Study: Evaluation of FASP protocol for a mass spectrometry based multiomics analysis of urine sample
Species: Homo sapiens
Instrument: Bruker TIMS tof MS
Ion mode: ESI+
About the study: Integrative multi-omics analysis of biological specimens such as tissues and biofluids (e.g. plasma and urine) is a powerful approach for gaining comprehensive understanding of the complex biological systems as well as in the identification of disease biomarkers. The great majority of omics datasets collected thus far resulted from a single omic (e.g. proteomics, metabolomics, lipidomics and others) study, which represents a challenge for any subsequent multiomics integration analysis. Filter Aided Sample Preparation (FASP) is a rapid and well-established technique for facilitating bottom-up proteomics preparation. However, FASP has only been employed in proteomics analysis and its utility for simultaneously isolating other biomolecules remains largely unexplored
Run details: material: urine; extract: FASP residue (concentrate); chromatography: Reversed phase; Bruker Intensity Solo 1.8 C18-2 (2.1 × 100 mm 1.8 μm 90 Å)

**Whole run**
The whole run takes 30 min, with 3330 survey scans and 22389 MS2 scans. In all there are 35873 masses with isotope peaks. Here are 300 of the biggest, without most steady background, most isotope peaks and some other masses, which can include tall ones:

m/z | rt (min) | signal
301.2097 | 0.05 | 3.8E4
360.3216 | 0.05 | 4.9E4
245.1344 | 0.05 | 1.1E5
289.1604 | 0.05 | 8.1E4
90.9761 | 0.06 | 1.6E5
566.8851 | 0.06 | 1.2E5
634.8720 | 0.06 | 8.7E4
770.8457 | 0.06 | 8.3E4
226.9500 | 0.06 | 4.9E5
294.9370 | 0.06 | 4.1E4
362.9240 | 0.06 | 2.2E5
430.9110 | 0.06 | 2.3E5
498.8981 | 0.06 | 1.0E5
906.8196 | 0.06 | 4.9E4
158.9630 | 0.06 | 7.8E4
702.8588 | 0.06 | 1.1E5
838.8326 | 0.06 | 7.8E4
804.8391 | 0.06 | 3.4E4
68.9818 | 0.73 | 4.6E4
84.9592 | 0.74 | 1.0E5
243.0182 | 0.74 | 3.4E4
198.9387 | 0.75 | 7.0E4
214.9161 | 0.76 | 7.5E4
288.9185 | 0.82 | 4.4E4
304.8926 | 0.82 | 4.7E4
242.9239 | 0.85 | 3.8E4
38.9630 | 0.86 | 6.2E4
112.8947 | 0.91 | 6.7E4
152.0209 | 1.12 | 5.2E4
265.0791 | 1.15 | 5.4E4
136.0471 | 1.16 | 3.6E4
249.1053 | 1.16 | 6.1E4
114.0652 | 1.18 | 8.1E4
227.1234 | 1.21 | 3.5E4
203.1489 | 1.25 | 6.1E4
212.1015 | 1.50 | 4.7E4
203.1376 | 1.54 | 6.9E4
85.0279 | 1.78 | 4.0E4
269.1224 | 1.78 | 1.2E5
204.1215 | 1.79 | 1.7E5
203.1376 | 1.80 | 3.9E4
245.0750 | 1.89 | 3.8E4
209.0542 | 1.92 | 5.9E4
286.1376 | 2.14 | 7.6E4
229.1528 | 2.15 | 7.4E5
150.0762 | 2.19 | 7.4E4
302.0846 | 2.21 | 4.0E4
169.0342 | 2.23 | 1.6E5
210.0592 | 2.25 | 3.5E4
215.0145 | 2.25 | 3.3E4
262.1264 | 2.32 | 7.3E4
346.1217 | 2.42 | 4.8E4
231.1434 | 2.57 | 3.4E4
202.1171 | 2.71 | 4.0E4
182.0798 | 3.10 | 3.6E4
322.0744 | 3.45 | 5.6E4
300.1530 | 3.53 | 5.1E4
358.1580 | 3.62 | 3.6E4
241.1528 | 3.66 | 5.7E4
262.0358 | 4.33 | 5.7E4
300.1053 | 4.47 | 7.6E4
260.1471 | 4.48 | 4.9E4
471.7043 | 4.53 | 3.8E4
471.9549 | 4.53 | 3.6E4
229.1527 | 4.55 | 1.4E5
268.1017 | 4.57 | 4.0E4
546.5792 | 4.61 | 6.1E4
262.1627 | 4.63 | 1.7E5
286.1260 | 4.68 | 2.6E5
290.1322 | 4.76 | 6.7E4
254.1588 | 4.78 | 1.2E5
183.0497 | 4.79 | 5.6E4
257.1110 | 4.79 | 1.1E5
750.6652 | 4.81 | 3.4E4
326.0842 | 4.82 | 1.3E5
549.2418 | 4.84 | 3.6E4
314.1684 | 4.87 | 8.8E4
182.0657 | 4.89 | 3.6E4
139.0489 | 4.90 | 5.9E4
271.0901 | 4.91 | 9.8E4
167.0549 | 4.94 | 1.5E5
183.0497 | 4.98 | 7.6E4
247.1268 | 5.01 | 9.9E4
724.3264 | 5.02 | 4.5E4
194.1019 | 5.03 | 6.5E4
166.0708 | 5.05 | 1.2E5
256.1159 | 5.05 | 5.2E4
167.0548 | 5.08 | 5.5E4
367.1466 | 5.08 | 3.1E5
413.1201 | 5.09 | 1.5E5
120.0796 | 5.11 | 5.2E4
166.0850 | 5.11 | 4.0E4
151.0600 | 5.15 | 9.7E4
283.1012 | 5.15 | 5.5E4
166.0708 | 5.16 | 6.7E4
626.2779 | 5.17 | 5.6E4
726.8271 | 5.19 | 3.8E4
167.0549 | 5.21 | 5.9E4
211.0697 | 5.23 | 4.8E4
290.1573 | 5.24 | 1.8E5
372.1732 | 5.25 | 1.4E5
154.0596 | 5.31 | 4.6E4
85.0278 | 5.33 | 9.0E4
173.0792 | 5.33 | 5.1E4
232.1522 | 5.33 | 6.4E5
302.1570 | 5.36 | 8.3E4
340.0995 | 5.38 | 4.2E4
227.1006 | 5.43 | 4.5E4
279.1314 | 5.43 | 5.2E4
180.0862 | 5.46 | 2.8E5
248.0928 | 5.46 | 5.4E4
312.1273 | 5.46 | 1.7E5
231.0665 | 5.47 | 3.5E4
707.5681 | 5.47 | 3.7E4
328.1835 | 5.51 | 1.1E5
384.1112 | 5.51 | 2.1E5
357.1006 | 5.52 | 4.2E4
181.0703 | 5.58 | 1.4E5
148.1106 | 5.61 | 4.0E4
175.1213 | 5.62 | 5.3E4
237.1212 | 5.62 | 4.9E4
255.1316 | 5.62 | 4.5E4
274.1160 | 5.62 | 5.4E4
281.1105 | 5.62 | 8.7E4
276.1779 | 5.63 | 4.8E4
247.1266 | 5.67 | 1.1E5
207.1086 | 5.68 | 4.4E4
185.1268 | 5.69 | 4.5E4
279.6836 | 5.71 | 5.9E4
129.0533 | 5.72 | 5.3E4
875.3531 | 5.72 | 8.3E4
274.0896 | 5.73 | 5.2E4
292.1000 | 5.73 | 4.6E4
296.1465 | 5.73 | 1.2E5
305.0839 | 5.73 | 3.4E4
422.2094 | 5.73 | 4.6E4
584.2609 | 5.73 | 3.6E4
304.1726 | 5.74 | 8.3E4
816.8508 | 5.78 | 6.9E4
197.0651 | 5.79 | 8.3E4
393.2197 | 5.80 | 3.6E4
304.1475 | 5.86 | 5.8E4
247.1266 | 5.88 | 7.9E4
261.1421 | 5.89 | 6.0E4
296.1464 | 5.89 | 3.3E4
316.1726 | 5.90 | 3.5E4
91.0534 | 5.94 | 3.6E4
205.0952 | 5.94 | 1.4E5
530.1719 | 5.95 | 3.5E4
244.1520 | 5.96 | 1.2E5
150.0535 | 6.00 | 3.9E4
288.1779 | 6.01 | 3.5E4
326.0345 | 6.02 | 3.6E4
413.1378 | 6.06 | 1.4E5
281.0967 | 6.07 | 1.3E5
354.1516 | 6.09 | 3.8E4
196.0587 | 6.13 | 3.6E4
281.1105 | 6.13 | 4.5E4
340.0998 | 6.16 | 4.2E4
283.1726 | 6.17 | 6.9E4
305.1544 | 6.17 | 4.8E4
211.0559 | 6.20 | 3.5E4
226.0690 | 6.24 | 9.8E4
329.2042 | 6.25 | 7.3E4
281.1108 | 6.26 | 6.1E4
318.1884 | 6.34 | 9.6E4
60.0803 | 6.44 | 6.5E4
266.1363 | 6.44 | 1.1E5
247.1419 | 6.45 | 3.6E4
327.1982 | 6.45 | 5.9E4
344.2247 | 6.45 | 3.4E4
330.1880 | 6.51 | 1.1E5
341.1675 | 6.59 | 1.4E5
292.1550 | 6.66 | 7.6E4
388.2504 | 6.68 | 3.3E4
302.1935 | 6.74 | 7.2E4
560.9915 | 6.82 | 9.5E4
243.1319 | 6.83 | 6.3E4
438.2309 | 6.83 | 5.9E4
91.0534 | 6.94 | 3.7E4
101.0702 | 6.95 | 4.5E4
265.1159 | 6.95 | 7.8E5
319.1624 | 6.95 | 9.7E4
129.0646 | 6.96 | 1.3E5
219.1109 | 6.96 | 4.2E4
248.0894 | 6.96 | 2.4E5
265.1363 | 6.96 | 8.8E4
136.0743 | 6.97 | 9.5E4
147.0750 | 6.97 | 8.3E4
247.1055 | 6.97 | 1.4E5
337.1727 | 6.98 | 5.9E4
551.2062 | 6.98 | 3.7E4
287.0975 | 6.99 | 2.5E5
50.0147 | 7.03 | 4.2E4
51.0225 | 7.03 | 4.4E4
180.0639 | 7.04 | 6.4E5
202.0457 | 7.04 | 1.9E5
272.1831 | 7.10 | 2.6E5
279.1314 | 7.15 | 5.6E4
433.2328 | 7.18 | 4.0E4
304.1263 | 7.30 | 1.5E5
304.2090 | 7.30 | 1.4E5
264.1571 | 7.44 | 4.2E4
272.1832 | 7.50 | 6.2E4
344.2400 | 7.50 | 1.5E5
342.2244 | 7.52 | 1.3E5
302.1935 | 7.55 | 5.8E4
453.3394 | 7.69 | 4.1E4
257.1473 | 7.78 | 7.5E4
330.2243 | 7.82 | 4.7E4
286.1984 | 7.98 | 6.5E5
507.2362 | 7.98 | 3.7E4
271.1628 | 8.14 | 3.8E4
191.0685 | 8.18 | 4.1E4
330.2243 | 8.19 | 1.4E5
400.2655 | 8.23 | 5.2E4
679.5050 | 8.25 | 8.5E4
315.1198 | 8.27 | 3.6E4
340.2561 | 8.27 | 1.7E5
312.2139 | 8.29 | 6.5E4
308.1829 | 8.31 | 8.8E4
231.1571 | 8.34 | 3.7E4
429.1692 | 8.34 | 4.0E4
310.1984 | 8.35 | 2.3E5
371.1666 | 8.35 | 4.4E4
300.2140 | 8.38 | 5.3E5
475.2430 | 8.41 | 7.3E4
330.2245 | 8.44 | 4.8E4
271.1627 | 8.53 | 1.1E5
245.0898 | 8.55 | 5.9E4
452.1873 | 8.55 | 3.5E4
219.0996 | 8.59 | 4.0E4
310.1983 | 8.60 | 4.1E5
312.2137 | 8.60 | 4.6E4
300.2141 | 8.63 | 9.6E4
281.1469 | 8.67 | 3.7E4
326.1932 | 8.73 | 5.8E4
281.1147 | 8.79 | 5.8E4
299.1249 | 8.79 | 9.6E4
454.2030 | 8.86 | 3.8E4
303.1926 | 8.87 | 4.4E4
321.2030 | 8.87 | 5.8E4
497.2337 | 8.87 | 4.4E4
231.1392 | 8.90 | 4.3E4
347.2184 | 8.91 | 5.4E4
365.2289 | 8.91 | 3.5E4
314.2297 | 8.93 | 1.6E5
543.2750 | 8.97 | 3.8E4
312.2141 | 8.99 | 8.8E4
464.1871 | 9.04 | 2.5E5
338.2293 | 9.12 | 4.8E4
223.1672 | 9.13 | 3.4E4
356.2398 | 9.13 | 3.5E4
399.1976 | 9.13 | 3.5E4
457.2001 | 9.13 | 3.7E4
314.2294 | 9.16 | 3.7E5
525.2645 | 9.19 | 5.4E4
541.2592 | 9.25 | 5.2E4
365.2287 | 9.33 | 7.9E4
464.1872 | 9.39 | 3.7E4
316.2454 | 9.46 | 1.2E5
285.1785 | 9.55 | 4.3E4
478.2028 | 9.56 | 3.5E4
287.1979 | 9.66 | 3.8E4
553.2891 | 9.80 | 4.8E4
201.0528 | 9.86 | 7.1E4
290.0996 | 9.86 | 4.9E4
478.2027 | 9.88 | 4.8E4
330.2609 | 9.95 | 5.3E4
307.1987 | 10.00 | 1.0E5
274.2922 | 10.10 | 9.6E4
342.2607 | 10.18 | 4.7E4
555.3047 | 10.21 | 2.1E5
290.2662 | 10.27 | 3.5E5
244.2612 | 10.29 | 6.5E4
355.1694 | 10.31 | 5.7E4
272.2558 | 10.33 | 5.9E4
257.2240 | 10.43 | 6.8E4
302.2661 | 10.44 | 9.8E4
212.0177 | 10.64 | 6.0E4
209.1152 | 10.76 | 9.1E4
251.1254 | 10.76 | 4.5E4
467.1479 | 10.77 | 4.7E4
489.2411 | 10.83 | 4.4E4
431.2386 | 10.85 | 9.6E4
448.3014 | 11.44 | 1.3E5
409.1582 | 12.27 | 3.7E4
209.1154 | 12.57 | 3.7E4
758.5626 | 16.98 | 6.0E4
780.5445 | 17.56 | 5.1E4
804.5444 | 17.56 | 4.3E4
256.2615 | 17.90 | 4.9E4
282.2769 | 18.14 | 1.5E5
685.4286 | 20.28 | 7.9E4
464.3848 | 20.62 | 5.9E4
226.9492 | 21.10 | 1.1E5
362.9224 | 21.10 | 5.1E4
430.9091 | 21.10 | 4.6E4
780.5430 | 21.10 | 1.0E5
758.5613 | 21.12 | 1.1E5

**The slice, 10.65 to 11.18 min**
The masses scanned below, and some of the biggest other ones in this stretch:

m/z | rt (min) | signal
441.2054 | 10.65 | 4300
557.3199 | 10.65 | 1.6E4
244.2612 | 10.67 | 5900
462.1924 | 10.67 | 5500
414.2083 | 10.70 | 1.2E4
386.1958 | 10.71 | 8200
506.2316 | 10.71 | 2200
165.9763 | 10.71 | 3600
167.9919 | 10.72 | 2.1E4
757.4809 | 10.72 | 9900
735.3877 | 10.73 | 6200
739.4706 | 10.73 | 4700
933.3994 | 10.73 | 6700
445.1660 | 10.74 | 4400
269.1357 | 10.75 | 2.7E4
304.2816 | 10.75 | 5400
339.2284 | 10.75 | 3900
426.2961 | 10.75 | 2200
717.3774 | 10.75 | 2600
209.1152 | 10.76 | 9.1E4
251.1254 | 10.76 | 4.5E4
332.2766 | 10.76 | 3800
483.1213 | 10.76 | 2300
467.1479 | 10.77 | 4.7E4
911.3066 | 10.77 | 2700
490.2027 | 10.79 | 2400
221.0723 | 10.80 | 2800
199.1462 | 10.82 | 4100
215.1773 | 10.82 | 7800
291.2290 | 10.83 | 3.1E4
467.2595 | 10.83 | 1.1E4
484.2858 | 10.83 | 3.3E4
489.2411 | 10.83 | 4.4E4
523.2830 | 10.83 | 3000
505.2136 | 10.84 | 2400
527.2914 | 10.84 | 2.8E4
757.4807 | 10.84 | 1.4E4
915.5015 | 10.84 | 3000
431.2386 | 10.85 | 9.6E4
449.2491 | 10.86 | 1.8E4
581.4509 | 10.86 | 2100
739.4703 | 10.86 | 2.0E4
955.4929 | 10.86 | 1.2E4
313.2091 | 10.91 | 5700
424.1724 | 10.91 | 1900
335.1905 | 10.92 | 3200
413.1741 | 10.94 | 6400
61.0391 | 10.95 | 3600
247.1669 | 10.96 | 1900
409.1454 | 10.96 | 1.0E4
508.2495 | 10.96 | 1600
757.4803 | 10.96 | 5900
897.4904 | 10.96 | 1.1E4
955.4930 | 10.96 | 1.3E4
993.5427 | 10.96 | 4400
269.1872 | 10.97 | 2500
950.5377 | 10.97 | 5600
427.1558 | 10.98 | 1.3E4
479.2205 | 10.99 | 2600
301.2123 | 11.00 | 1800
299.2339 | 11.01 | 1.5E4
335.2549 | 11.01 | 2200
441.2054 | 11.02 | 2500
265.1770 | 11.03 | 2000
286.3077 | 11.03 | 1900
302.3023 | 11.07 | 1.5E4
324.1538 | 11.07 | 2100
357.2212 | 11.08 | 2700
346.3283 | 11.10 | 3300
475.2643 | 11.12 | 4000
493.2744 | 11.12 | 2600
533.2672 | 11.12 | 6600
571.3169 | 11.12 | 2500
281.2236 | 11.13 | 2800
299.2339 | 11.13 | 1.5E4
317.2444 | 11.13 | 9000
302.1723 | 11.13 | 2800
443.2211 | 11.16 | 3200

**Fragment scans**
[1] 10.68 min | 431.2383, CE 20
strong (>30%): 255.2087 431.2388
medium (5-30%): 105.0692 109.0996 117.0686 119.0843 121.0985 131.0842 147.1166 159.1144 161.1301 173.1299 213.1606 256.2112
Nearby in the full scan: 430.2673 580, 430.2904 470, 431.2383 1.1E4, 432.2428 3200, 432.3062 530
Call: Ion formula probably C25H35O6+. This scan alone may not settle the call.
Peak assignments: 105.0692: C8H9+ | 109.0996: C8H13+ | 117.0686: C9H9+ | 119.0843: C9H11+ | 131.0842: C10H11+ | 147.1166: C11H15+ | 255.2087: C19H27+ (C6H8O6 lost) | 431.2388: precursor

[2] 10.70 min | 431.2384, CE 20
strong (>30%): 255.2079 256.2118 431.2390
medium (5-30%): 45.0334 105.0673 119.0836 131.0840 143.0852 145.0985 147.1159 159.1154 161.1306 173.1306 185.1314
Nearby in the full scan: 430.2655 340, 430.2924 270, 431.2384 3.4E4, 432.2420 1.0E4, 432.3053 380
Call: [M+H-2H2O]+ of C25H38O8; probably Androsterone glucuronide, CC12CCC3C(CCC4CC(OC5OC(C(=O)O)C(O)C(O)C5O)CCC43C)C1CCC2=O or a near isomer. Likely class: Steroids and steroid derivatives.
Peak assignments: 45.0334: C2H5O+ | 131.0840: C10H11+ | 143.0852: C11H11+ | 147.1159: C11H15+ | 159.1154: C12H15+ | 161.1306: C12H17+ | 173.1306: C13H17+ | 185.1314: C14H17+ | 255.2079: C19H27+ (C6H8O6 lost) | 431.2390: precursor

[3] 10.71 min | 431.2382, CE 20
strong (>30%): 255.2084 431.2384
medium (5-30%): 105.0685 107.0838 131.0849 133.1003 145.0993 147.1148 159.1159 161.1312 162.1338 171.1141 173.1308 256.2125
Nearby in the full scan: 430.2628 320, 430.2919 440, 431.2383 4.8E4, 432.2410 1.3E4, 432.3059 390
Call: [M+H-2H2O]+ of C25H38O8; probably Androsterone glucuronide, CC12CCC3C(CCC4CC(OC5OC(C(=O)O)C(O)C(O)C5O)CCC43C)C1CCC2=O or a near isomer.
Peak assignments: 105.0685: C8H9+ | 107.0838: C8H11+ | 131.0849: C10H11+ | 133.1003: C10H13+ | 145.0993: C11H13+ | 147.1148: C11H15+ | 159.1159: C12H15+ | 161.1312: C12H17+ | 173.1308: C13H17+ | 255.2084: C19H27+ (C6H8O6 lost) | 431.2384: precursor

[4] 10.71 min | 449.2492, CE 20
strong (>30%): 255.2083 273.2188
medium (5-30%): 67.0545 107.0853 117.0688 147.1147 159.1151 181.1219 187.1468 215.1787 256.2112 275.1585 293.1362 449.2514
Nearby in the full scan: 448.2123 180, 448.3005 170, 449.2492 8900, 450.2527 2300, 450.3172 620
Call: Appears at about the same time as scan 2, and together they fit one molecule, C25H38O8, as [M+H-2H2O]+ there and [M+H-H2O]+ here. [M+H-H2O]+ of C25H38O8; a weak lead is Androsterone glucuronide, CC12CCC3C(CCC4CC(OC5OC(C(=O)O)C(O)C(O)C5O)CCC43C)C1CCC2=O or something close to it.
Peak assignments: 67.0545: C5H7+ | 107.0853: C8H11+ | 117.0688: C9H9+ | 159.1151: C12H15+ | 181.1219: C11H17O2+ | 187.1468: C14H19+ | 215.1787: C16H23+ | 255.2083: C19H27+ (C6H10O7 lost) | 273.2188: C19H29O+ (C6H8O6 lost) | 293.1362: C16H21O5+ (C9H16O2 lost) | 449.2514: precursor

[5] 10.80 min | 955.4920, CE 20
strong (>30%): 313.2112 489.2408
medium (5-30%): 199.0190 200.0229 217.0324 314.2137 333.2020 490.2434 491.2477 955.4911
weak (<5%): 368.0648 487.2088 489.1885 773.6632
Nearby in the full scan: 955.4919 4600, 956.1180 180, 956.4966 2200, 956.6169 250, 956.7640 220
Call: Comes out with scan 2, and the two masses fit one molecule, C25H38O8, as [M+H-2H2O]+ there and [2M+Na]+ here. The ion is then C50H76NaO16+.
Peak assignments: 199.0190: C6H8NaO6+ | 217.0324: C8H9O7+ | 313.2112: C19H30NaO2+ | 333.2020: C18H30NaO4+ | 489.2408: C25H38NaO8+ | 955.4911: precursor

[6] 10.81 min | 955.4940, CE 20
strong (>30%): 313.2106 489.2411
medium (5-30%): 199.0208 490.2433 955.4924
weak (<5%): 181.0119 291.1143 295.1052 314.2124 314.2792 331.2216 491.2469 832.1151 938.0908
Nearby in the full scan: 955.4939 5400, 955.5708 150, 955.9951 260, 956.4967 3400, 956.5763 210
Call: Comes out with scan 2, and together they fit one molecule, C25H38O8, as [M+H-2H2O]+ there and [2M+Na]+ here. So this ion is probably C50H76NaO16+.
Peak assignments: 199.0208: C6H8NaO6+ | 313.2106: C19H30NaO2+ | 489.2411: C25H38NaO8+ | 955.4924: precursor

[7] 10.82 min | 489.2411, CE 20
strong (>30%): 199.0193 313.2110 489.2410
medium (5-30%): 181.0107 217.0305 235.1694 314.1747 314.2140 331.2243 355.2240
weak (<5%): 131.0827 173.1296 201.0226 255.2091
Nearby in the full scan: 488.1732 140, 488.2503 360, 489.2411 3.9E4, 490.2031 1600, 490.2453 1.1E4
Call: [M+Na]+ of C25H38O8; probably Androsterone glucuronide, CC12CCC3C(CCC4CC(OC5OC(C(=O)O)C(O)C(O)C5O)CCC43C)C1CCC2=O or a near isomer. Likely class: Steroids and steroid derivatives.
Peak assignments: 199.0193: C6H8NaO6+ | 217.0305: C6H10NaO7+ | 255.2091: C19H27+ | 313.2110: C19H30NaO2+ (C6H8O6 lost) | 331.2243: C21H31O3+ (C4H7NaO5 lost) | 355.2240: C23H31O3+ | 489.2410: precursor

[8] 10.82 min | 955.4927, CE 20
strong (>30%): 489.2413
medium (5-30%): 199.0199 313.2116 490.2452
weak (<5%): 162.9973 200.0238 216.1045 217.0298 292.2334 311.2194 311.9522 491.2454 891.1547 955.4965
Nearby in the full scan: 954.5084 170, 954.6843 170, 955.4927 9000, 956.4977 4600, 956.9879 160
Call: Comes out with scan 2, and together they fit one molecule, C25H38O8, as [M+H-2H2O]+ there and [2M+Na]+ here. So this ion is probably C50H76NaO16+.
Peak assignments: 199.0199: C6H8NaO6+ | 313.2116: C19H30NaO2+ | 489.2413: C25H38NaO8+ | 955.4965: precursor

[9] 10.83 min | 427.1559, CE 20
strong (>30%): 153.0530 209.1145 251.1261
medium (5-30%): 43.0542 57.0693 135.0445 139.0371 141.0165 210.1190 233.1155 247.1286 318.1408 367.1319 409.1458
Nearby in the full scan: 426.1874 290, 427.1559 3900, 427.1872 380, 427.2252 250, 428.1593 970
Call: Ion formula probably C20H27O10+.
Peak assignments: 43.0542: C3H7+ | 57.0693: C4H9+ | 139.0371: C7H7O3+ | 141.0165: C6H5O4+ | 153.0530: C8H9O3+ | 233.1155: C14H17O3+ (C6H10O7 lost) | 251.1261: C14H19O4+ (C6H8O6 lost) | 409.1458: C20H25O9+ (H2O lost)

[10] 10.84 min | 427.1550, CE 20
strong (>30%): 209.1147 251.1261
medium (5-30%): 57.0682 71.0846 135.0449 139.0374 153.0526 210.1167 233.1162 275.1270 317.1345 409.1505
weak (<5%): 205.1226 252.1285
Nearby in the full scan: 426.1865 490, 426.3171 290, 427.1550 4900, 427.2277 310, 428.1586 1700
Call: Ion formula probably C20H27O10+. This scan alone may not settle the call. Much of the strong signal is not assigned to this ion.

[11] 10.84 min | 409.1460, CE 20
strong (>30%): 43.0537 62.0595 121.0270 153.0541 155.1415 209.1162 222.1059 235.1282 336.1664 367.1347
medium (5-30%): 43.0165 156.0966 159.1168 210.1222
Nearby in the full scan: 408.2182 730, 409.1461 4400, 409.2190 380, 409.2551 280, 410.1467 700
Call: Elutes with scan 9, which has this ion among its fragments, so it may be a piece formed before the scan. Going by this scan only: Ion formula probably C20H25O9+. This ion alone may not settle the call.

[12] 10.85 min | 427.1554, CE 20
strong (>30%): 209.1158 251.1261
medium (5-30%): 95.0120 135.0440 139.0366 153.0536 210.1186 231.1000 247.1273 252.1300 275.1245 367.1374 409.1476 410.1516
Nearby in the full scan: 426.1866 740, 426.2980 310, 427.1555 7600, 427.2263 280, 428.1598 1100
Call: Ion formula probably C20H27O10+. This scan alone may not settle the call.
Peak assignments: 95.0120: C5H3O2+ | 135.0440: C8H7O2+ | 153.0536: C8H9O3+ | 209.1158: C12H17O3+ | 231.1000: C14H15O3+ (C6H12O7 lost) | 251.1261: C14H19O4+ (C6H8O6 lost) | 409.1476: C20H25O9+ (H2O lost)

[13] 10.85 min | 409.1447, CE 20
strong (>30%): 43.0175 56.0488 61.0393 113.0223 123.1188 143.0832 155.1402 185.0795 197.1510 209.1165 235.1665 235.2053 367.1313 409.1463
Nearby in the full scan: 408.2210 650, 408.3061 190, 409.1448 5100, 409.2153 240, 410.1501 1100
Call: Comes out with scan 9, which has this ion among its fragments, so it may be a piece broken off in the ion source. Without that clue: Ion formula probably C20H25O9+. This ion alone may not settle the call. Much of the strong signal is not assigned to this ion.

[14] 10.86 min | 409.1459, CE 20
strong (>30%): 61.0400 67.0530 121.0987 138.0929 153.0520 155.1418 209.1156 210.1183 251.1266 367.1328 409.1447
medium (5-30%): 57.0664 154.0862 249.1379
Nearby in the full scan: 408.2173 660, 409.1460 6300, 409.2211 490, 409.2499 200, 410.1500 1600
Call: Appears at about the same time as scan 9, which has this ion among its fragments, so it may be a piece formed before the scan. Without that clue: Ion formula probably C20H25O9+. This ion alone may not settle the call. Much of the strong signal is not assigned to this ion.

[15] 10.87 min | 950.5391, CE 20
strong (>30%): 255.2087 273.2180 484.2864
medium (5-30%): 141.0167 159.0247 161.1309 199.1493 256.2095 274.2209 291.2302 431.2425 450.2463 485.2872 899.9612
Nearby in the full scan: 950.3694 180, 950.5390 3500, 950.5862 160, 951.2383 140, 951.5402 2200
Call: [2M+NH4]+ of C25H38O8; a weak lead is Androsterone glucuronide, CC12CCC3C(CCC4CC(OC5OC(C(=O)O)C(O)C(O)C5O)CCC43C)C1CCC2=O or something close to it. This ion alone may not settle the call.
Peak assignments: 141.0167: C6H5O4+ | 161.1309: C12H17+ | 255.2087: C19H27+ | 291.2302: C19H31O2+ | 431.2425: C28H33NO3+• | 450.2463: C24H36NO7+ | 484.2864: C25H42NO8+

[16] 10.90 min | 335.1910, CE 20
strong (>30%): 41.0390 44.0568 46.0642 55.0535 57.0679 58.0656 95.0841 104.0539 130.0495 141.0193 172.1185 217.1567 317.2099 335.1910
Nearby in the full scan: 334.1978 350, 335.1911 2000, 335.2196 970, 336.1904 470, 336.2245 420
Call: Ion formula probably C16H28N2NaO4+. This ion alone may not settle the call. The spectrum may be mixed.
Peak assignments: 41.0390: C3H5+ | 46.0642: C2H8N+ | 55.0535: C4H7+ | 58.0656: C3H8N+ | 95.0841: C7H11+ | 130.0495: C5H8NO3+ | 217.1567: C15H21O+ | 335.1910: precursor

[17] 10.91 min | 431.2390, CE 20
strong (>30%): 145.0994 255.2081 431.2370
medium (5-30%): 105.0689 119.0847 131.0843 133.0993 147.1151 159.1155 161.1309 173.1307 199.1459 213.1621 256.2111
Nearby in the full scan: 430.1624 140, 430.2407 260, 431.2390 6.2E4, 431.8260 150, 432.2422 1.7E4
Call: The ion is C25H35O6+. Likely class: Steroids and steroid derivatives. May be an in-source fragment.
Peak assignments: 105.0689: C8H9+ | 119.0847: C9H11+ | 131.0843: C10H11+ | 133.0993: C10H13+ | 145.0994: C11H13+ | 147.1151: C11H15+ | 159.1155: C12H15+ | 161.1309: C12H17+ | 173.1307: C13H17+ | 199.1459: C15H19+ | 213.1621: C16H21+ | 255.2081: C19H27+ (C6H8O6 lost) | 431.2370: precursor

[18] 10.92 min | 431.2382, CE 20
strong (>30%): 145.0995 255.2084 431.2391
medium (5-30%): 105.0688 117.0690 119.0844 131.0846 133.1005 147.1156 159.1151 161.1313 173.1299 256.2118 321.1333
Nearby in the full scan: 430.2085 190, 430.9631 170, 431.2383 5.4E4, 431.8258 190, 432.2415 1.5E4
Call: The ion is C25H35O6+. Likely class: Steroids and steroid derivatives. May be an in-source fragment.
Peak assignments: 105.0688: C8H9+ | 117.0690: C9H9+ | 119.0844: C9H11+ | 131.0846: C10H11+ | 133.1005: C10H13+ | 145.0995: C11H13+ | 147.1156: C11H15+ | 159.1151: C12H15+ | 161.1313: C12H17+ | 255.2084: C19H27+ (C6H8O6 lost) | 431.2391: precursor

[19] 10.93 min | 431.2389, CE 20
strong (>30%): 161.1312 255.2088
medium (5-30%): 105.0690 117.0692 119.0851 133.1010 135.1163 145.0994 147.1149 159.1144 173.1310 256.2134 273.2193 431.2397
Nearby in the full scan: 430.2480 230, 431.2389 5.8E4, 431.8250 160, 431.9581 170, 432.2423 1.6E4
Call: The ion is C25H35O6+. May be an in-source fragment.
Peak assignments: 105.0690: C8H9+ | 117.0692: C9H9+ | 119.0851: C9H11+ | 133.1010: C10H13+ | 135.1163: C10H15+ | 145.0994: C11H13+ | 147.1149: C11H15+ | 161.1312: C12H17+ | 173.1310: C13H17+ | 255.2088: C19H27+ (C6H8O6 lost) | 273.2193: C19H29O+ (C6H6O5 lost) | 431.2397: precursor

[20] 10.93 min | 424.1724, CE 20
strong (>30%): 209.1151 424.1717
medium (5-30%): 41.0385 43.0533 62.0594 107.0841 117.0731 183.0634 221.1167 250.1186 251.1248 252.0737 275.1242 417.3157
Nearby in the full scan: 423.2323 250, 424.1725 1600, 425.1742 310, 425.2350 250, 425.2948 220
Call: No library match. Formula: undetermined. Fragments with one fitting formula: 62.0594 C2H8NO+, 41.0385 C3H5+.

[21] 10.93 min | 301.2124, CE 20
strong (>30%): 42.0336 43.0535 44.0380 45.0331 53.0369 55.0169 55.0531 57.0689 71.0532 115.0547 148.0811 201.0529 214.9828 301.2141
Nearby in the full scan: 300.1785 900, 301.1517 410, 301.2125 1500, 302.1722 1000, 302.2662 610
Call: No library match. Formula: undetermined. Fragments with one fitting formula: 55.0169 C3H3O+, 45.0331 C2H5O+, 43.0535 C3H7+, 42.0336 C2H4N+.

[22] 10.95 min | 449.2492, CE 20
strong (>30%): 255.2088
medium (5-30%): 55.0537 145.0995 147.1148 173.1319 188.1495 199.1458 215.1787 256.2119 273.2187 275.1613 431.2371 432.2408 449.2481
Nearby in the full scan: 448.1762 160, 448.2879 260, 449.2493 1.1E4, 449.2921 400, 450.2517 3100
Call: This mass peaks at the same time as that of scan 2, and the two masses fit one molecule, C25H38O8, as [M+H-2H2O]+ there and [M+H-H2O]+ here. That would make the ion C25H37O7+.
Peak assignments: 55.0537: C4H7+ | 145.0995: C11H13+ | 147.1148: C11H15+ | 173.1319: C13H17+ | 199.1458: C15H19+ | 215.1787: C16H23+ | 255.2088: C19H27+ (C6H10O7 lost) | 273.2187: C19H29O+ (C6H8O6 lost) | 275.1613: C17H23O3+ (C8H14O4 lost) | 449.2481: precursor

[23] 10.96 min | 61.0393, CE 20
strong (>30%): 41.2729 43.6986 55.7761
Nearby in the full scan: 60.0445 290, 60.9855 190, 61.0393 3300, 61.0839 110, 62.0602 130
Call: Ion formula probably CH5N2O+. This scan alone may not settle the call. Much of the strong signal is not assigned to this ion.

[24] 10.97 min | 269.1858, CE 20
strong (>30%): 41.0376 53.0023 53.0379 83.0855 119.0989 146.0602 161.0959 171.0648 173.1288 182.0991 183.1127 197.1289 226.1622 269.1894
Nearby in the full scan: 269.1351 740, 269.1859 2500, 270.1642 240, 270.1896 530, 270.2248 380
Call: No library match. Formula: undetermined. Fragments with one fitting formula: 53.0379 C4H5+.

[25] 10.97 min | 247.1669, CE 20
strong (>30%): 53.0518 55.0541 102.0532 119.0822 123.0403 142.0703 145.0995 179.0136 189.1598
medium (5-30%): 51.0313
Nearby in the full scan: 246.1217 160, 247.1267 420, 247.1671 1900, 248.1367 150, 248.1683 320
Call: Ion formula probably C16H23O2+. Much of the strong signal is not assigned to this ion.

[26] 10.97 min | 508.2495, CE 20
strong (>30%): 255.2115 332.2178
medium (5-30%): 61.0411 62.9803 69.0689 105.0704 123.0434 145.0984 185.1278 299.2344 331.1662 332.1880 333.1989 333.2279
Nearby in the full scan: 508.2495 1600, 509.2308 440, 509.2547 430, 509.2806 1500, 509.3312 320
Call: Ion formula probably C26H38NO9+.

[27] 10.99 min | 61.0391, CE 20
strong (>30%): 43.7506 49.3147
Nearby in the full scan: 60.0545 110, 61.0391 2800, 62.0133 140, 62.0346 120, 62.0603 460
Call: Ion formula probably CH5N2O+. This scan alone may not settle the call.

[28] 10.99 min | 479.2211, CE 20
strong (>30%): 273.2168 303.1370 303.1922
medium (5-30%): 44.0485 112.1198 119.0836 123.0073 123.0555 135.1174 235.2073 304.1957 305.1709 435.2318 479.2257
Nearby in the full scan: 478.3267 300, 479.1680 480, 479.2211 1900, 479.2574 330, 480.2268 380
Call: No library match. Formula: undetermined. Precursor loses CO2 to 435.2318, C6H8O6 to 303.1922.

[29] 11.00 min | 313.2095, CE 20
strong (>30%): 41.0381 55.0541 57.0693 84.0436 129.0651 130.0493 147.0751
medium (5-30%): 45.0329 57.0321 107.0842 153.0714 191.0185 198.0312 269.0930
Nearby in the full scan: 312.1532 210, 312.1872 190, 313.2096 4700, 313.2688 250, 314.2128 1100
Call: Likely formula C16H28N2O4 ([M+H]+, ion C16H29N2O4+). Likely class: Carboxylic acids and derivatives.
Peak assignments: 41.0381: C3H5+ | 45.0329: C2H5O+ | 55.0541: C4H7+ | 57.0321: C3H5O+ | 57.0693: C4H9+ | 84.0436: C4H6NO+ | 107.0842: C8H11+ | 129.0651: C5H9N2O2+ (C11H20O2 lost) | 130.0493: C5H8NO3+ (C11H21NO lost) | 147.0751: C5H11N2O3+ (C11H18O lost)

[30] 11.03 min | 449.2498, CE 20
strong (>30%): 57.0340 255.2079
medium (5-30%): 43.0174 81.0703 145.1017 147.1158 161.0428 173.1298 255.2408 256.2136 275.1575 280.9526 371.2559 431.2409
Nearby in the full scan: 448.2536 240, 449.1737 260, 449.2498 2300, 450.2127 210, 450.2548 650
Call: This mass peaks at the same time as that of scan 2, and together they fit one molecule, C25H38O8, as [M+H-2H2O]+ there and [M+H-H2O]+ here. So this ion is probably C25H37O7+.
Peak assignments: 43.0174: C2H3O+ | 57.0340: C3H5O+ | 147.1158: C11H15+ | 161.0428: C6H9O5+ | 255.2079: C19H27+ (C6H10O7 lost) | 371.2559: C24H35O3+ (CH2O4 lost) | 431.2409: C25H35O6+ (H2O lost)

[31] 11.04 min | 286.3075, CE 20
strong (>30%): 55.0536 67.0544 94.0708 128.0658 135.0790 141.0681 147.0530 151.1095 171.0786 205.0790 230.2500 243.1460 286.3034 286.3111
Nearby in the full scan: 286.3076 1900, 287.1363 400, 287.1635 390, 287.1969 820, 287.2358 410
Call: Ion formula probably C18H40NO+. This scan alone may not settle the call.

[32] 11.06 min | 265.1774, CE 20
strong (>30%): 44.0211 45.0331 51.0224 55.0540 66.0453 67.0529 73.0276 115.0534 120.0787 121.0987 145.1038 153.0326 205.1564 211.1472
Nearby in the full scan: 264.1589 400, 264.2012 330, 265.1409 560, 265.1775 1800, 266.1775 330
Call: The ion is C16H25O3+.
Peak assignments: 45.0331: C2H5O+ | 51.0224: C4H3+ | 55.0540: C4H7+ | 67.0529: C5H7+ (C11H18O3 lost) | 73.0276: C3H5O2+ (C13H20O lost) | 115.0534: C9H7+ | 205.1564: C14H21O+ (C2H4O2 lost) | 211.1472: C16H19+ (3 H2O lost)

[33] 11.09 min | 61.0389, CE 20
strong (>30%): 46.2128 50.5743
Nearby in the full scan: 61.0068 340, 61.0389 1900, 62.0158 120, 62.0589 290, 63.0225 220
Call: Ion formula probably CH5N2O+. This scan alone may not settle the call. Much of the strong signal is not assigned to this ion.

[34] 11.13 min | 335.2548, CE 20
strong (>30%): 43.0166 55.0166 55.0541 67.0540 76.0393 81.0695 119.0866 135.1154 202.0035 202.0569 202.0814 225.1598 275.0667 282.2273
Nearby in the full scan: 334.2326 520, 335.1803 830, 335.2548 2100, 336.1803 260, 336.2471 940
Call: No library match. Formula: undetermined. Fragments with one fitting formula: 135.1154 C10H15+, 81.0695 C6H9+, 76.0393 C2H6NO2+, 67.0540 C5H7+, 55.0541 C4H7+.

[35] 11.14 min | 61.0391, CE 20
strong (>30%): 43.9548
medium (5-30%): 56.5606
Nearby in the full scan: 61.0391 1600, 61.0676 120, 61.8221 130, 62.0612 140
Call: Ion formula probably CH5N2O+. This scan alone may not settle the call. Much of the strong signal is not assigned to this ion.

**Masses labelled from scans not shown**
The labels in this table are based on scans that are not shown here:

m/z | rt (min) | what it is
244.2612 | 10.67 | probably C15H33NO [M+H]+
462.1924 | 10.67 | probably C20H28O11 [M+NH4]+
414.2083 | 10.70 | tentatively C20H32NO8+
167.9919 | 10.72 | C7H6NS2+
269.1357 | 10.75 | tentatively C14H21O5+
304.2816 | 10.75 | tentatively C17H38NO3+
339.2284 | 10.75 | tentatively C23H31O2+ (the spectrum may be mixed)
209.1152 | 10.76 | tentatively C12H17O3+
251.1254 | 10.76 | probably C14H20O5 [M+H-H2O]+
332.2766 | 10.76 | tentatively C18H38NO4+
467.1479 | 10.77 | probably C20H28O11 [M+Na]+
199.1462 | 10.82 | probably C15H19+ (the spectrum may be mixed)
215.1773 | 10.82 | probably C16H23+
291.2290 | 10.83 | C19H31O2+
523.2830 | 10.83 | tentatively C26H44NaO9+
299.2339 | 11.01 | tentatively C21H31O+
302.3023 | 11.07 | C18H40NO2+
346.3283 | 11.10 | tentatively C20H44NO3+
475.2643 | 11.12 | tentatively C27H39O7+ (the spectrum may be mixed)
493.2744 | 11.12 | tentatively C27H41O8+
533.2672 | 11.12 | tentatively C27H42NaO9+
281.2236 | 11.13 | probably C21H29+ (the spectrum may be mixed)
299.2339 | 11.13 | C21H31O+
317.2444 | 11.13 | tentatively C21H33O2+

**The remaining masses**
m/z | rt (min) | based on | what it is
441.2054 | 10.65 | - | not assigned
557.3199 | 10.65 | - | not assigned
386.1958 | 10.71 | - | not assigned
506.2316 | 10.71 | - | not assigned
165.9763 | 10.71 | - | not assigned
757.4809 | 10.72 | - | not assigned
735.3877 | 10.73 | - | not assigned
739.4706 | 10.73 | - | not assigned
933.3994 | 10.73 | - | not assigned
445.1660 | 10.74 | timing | probably [M+H]+ of the molecule that gives 467.1479 (C20H28O11)
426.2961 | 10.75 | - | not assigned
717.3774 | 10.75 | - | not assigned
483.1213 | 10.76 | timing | probably [M+K]+ of the molecule that gives 467.1479 (C20H28O11)
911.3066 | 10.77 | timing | probably [2M+Na]+ of the molecule that gives 467.1479 (C20H28O11)
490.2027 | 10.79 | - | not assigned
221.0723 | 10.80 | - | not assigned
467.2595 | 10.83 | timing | probably [M+H]+ of the molecule that gives 489.2411 (likely Androsterone glucuronide or an isomer)
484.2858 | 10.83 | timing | probably [M+NH4]+ of the molecule that gives 489.2411 (likely Androsterone glucuronide or an isomer)
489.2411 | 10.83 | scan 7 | likely Androsterone glucuronide or an isomer, C25H38O8 [M+Na]+
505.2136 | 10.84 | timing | probably [M+K]+ of the molecule that gives 489.2411 (likely Androsterone glucuronide or an isomer)
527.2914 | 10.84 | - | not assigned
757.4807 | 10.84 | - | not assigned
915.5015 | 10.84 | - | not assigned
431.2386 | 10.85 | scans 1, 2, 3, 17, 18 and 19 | likely Androsterone glucuronide or an isomer, C25H38O8 [M+H-2H2O]+
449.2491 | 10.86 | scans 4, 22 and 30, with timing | probably [M+H-H2O]+ of the molecule that gives 431.2386 (likely Androsterone glucuronide or an isomer)
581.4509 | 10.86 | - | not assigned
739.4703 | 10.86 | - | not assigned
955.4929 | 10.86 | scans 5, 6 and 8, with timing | probably [2M+Na]+ of the molecule that gives 489.2411 (likely Androsterone glucuronide or an isomer)
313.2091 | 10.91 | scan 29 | probably C16H28N2O4 [M+H]+
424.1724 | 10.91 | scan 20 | not assigned
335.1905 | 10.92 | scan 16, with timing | probably [M+Na]+ of the molecule that gives 313.2091 (C16H28N2O4)
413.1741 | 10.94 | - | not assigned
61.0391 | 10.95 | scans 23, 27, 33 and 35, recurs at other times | tentatively CH5N2O+ (the spectrum may be mixed) (perhaps background, or a peak's tail)
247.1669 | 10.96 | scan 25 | tentatively C16H23O2+ (the spectrum may be mixed)
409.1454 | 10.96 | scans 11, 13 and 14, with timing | C20H25O9+, probably an in-source fragment of the molecule that gives 427.1558 (tentatively C20H27O10+)
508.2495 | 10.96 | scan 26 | tentatively C26H38NO9+
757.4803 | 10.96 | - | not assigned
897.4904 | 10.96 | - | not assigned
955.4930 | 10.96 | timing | probably [2M+Na]+ of the molecule that gives 950.5377 (tentatively Androsterone glucuronide or an isomer)
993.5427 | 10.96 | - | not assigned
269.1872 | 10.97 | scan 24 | not assigned
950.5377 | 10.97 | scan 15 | tentatively Androsterone glucuronide or an isomer, C25H38O8 [2M+NH4]+
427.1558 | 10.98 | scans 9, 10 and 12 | tentatively C20H27O10+
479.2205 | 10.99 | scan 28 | not assigned
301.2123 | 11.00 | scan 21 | not assigned
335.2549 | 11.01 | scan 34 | not assigned
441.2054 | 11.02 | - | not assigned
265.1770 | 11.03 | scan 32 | C16H25O3+
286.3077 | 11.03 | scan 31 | tentatively C18H40NO+
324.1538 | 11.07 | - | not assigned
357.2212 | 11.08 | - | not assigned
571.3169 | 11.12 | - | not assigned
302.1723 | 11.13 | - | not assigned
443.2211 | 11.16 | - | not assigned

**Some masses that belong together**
- At 10.77 min, 4 masses probably come from one molecule, C20H28O11: 467.1479 [M+Na]+, 445.1660 [M+H]+, 483.1213 [M+K]+ and 911.3066 [2M+Na]+.
- At 10.83 min, 5 masses probably come from one molecule, likely Androsterone glucuronide or an isomer (C25H38O8): 489.2411 [M+Na]+, 467.2595 [M+H]+, 484.2858 [M+NH4]+, 505.2136 [M+K]+ and 955.4929 [2M+Na]+.
- At 10.85 min, 2 masses probably come from one molecule, likely Androsterone glucuronide or an isomer (C25H38O8): 431.2386 [M+H-2H2O]+ and 449.2491 [M+H-H2O]+.
- At 10.91 min, 2 masses probably come from one molecule, C16H28N2O4: 313.2091 [M+H]+ and 335.1905 [M+Na]+.
- At 10.97 min, 2 masses probably come from one molecule, tentatively Androsterone glucuronide or an isomer (C25H38O8): 950.5377 [2M+NH4]+ and 955.4930 [2M+Na]+.